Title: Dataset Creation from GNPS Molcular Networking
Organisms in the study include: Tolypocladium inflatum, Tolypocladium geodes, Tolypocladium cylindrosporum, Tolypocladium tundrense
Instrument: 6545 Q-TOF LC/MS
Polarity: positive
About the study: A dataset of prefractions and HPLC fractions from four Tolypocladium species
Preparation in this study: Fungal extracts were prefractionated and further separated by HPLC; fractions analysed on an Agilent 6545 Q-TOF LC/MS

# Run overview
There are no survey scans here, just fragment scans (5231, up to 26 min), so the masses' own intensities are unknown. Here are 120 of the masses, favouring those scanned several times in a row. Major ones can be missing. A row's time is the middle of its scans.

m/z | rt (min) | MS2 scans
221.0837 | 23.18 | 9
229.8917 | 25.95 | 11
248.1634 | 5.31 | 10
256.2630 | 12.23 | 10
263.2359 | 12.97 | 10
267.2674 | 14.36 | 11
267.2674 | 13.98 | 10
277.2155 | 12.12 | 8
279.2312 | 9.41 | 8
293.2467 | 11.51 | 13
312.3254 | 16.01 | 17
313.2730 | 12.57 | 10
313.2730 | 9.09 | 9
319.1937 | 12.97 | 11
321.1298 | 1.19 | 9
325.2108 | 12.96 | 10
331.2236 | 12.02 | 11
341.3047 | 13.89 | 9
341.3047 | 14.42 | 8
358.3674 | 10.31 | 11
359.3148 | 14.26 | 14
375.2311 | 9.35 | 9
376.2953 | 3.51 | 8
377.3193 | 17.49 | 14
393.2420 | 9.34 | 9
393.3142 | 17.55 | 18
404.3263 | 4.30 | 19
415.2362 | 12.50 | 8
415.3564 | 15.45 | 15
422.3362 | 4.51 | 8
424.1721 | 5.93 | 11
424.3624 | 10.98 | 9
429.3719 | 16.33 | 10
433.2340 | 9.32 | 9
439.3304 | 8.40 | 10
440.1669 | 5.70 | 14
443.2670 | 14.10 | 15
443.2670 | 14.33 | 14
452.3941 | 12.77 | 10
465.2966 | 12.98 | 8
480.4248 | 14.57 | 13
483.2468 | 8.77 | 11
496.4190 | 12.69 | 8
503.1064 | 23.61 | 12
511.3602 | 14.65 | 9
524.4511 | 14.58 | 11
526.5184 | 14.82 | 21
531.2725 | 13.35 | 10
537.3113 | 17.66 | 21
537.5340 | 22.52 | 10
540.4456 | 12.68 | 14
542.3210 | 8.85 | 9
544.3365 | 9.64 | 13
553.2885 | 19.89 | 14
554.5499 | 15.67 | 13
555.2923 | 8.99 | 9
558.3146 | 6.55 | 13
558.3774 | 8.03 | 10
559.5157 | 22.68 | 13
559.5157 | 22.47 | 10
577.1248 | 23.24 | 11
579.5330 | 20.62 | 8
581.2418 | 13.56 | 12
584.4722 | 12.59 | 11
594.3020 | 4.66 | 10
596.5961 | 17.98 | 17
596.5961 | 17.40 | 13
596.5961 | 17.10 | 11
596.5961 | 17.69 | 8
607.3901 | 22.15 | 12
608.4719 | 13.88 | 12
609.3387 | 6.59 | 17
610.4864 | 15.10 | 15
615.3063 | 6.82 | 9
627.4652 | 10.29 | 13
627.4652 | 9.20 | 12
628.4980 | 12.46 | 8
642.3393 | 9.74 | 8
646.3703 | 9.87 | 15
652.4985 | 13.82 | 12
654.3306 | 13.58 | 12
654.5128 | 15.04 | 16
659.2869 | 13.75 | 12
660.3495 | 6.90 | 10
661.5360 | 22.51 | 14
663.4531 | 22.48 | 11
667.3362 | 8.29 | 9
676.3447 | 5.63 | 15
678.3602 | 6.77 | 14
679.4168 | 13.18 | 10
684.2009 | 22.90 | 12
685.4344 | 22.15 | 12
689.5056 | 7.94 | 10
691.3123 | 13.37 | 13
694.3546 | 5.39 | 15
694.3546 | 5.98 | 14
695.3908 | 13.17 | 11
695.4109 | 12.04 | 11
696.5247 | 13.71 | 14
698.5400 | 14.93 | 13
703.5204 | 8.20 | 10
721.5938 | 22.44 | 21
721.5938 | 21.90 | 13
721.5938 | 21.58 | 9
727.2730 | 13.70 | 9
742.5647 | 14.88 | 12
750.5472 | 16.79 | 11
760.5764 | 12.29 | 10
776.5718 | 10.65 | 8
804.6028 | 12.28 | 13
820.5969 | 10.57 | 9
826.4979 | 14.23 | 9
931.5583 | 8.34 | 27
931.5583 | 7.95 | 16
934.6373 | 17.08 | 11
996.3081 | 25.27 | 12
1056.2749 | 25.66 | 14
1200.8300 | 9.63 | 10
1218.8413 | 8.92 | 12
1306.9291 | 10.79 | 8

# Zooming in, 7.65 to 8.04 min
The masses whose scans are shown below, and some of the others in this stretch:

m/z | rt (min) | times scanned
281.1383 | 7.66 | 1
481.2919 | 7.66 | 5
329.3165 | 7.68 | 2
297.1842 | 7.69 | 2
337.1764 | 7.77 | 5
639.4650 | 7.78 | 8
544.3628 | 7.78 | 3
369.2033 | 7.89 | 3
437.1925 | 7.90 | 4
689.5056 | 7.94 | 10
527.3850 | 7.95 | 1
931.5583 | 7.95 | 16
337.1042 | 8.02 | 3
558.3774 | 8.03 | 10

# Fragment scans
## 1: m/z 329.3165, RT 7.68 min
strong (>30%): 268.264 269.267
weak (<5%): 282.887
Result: Composition C19H41N2O2+; not identified further. Estimated probability 0.97.
Structure candidates for C19H40N2O2 [M+H]+, most likely first: N,N-dimethyl-3-(tetradecanoylamino)propan-1-amine oxide, CCCCCCCCCCCCCC(=O)NCCC[N+](C)(C)[O-] (0.28); N-[2-(2-hydroxyethylamino)ethyl]pentadecanamide, CCCCCCCCCCCCCCC(=O)NCCNCCO (0.04); 6-(2-hydroxyethylamino)-N-undecylhexanamide, CCCCCCCCCCCNC(=O)CCCCCNCCO (0.03); other (0.65)
Peak formulas, by exact mass: 268.264: C17H34NO+

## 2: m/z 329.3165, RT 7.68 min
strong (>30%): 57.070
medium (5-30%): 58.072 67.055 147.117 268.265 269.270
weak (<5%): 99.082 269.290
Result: Composition C19H41N2O2+; not identified further. This scan alone may not settle the call. Estimated probability 0.95.
Structure candidates for C19H40N2O2 [M+H]+, most likely first: N,N-dimethyl-3-(tetradecanoylamino)propan-1-amine oxide, CCCCCCCCCCCCCC(=O)NCCC[N+](C)(C)[O-] (0.25); N-[2-(2-hydroxyethylamino)ethyl]pentadecanamide, CCCCCCCCCCCCCCC(=O)NCCNCCO (0.03); 6-(2-hydroxyethylamino)-N-undecylhexanamide, CCCCCCCCCCCNC(=O)CCCCCNCCO (0.03); other (0.69)
Peak formulas, by exact mass: 268.265: C17H34NO+; 147.117: C11H15+; 67.055: C5H7+; 57.070: C4H9+

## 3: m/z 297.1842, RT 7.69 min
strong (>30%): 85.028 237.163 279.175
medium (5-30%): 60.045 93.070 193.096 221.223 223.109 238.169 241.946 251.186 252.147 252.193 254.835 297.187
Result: Composition C20H25O2+; not identified further. Estimated probability 0.96.
Peak formulas, by exact mass: 297.187: precursor; 279.175: C20H23O+; 237.163: C18H21+; 93.070: C7H9+; 85.028: C4H5O2+

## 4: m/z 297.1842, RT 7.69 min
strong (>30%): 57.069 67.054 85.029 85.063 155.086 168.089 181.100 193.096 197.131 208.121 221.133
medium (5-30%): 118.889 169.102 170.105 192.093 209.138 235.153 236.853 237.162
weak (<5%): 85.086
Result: Composition C20H25O2+; not identified further. This scan alone may not settle the call. Estimated probability 0.95.
Peak formulas, by exact mass: 221.133: C17H17+; 197.131: C15H17+; 192.093: C15H12+•; 181.100: C14H13+; 155.086: C12H11+; 85.029: C4H5O2+; 67.054: C5H7+; 57.069: C4H9+

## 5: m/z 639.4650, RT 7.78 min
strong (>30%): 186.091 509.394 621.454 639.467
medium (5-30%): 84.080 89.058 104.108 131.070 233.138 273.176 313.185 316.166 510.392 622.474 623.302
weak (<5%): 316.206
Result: Precursor loses H2O to 621.454. By mass alone: 131.070 C6H11O3+, 104.108 C5H14NO+, 84.080 C5H10N+. Commonly read as 84.080 (lysine or pipecolate immonium), though other structures fit.

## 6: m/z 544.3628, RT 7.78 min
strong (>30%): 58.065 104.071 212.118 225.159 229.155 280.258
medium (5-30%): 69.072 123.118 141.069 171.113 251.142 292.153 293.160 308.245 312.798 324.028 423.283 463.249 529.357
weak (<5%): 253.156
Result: Tentative composition C32H50NO6+. This scan alone may not settle the call.

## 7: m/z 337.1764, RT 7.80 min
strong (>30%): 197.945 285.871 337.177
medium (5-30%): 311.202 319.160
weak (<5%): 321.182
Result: Tentative composition C20H26NaO3+. Another ion of the same compound would help confirm this. Some main peaks are unassigned, so the spectrum may be mixed.

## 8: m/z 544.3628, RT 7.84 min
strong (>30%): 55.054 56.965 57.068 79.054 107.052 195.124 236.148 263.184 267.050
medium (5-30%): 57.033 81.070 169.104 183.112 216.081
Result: Tentative composition C32H50NO6+. This scan alone may not settle the call. Estimated probability 0.72.
Structure candidates for C32H49NO6 [M+H]+, most likely first: CC(C)C(C)C=CC(C)C1CCC2=C3C(O)C4OC45CC(OC(=O)C(C)(C)N)CCC5(C)C3CCC21C(=O)O (0.28); other (0.72)
Peak formulas, by exact mass: 263.184: C13H27O5+; 236.148: C10H22NO5+; 216.081: C16H10N+; 195.124: C8H19O5+; 81.070: C6H9+; 79.054: C6H7+; 57.033: C3H5O+; 55.054: C4H7+

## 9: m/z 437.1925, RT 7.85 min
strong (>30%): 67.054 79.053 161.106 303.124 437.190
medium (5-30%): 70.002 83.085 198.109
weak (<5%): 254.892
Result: Tentative composition C24H30NaO6+. This scan alone may not settle the call. Estimated probability 0.79.
Structure candidates for C24H30O6 [M+Na]+, most likely first: Eplerenone, COC(=O)C1CC2=CC(=O)CCC2(C)C23OC2CC2(C)C(CCC24CCC(=O)O4)C13 (0.41); other (0.59)
Peak formulas, by exact mass: 437.190: precursor; 303.124: C17H19O5+; 83.085: C6H11+; 67.054: C5H7+

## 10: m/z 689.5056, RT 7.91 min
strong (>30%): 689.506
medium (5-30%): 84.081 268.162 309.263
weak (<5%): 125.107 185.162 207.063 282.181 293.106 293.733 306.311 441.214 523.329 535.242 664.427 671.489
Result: By mass alone: 125.107 C7H13N2+, 84.081 C5H10N+. Commonly read as 84.081 (lysine or pipecolate immonium), though other structures fit.

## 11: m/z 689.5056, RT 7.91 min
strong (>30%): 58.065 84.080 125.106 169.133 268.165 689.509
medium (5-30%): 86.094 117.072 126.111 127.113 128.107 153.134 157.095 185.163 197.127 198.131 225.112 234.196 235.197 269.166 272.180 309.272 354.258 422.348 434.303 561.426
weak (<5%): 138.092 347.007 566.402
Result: By mass alone: 125.106 C7H13N2+, 84.080 C5H10N+, 58.065 C3H8N+. Commonly read as 84.080 (lysine or pipecolate immonium), though other structures fit.

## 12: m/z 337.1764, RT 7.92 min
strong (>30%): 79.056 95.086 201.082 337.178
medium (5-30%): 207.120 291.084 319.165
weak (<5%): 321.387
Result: Composition C20H26NaO3+; not identified further. Another ion of the same compound would help confirm this.

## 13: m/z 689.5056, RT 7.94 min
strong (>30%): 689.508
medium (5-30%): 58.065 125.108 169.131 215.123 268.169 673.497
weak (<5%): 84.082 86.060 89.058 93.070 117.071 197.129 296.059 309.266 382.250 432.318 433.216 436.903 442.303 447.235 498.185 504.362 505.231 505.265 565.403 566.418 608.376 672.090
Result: By mass alone: 117.071 C9H9+, 93.070 C7H9+, 86.060 C4H8NO+, 84.082 C5H10N+, 58.065 C3H8N+. Commonly read as 84.082 (lysine or pipecolate immonium), though other structures fit.

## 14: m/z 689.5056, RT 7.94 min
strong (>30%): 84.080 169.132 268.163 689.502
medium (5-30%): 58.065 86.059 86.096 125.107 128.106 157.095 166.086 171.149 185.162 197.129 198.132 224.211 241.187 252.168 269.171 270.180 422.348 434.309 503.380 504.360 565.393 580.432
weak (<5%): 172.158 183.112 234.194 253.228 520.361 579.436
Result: By mass alone: 125.107 C7H13N2+, 86.096 C5H12N+, 84.080 C5H10N+, 58.065 C3H8N+. Commonly read as 86.096 (leucine or isoleucine immonium), 84.080 (lysine or pipecolate immonium), though other structures fit.

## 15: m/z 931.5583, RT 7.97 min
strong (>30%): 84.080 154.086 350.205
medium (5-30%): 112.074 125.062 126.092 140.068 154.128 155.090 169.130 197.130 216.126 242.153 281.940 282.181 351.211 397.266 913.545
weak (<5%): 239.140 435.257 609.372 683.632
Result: By mass alone: 154.086 C8H12NO2+, 126.092 C7H12NO+, 84.080 C5H10N+. Commonly read as 84.080 (lysine or pipecolate immonium), though other structures fit.

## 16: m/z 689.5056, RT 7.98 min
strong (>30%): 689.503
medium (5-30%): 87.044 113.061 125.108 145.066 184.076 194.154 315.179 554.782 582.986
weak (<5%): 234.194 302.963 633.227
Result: By mass alone: 125.108 C7H13N2+, 87.044 C4H7O2+.

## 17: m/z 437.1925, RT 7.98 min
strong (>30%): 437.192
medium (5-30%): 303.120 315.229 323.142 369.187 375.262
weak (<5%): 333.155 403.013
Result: Tentative composition C24H30NaO6+.

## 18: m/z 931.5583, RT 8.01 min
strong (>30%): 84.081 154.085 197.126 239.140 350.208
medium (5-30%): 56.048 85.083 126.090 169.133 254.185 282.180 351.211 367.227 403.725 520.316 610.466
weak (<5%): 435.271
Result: By mass alone: 84.081 C5H10N+, 56.048 C3H6N+. Commonly read as 84.081 (lysine or pipecolate immonium), though other structures fit.

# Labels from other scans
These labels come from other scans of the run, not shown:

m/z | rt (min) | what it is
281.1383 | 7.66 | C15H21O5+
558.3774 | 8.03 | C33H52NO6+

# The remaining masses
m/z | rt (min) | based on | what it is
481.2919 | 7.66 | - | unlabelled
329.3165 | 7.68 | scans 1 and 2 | C19H41N2O2+
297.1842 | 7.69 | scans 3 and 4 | C20H25O2+
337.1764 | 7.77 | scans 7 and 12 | tentatively C20H26NaO3+ (the spectrum may be mixed)
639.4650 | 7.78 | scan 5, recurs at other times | unlabelled (perhaps background, or a peak's tail)
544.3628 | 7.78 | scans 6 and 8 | tentatively C32H50NO6+
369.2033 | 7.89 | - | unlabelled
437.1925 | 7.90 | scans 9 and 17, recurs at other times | tentatively C24H30NaO6+ (perhaps background, or a peak's tail)
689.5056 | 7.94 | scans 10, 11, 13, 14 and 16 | unlabelled
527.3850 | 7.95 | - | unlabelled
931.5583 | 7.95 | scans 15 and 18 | unlabelled
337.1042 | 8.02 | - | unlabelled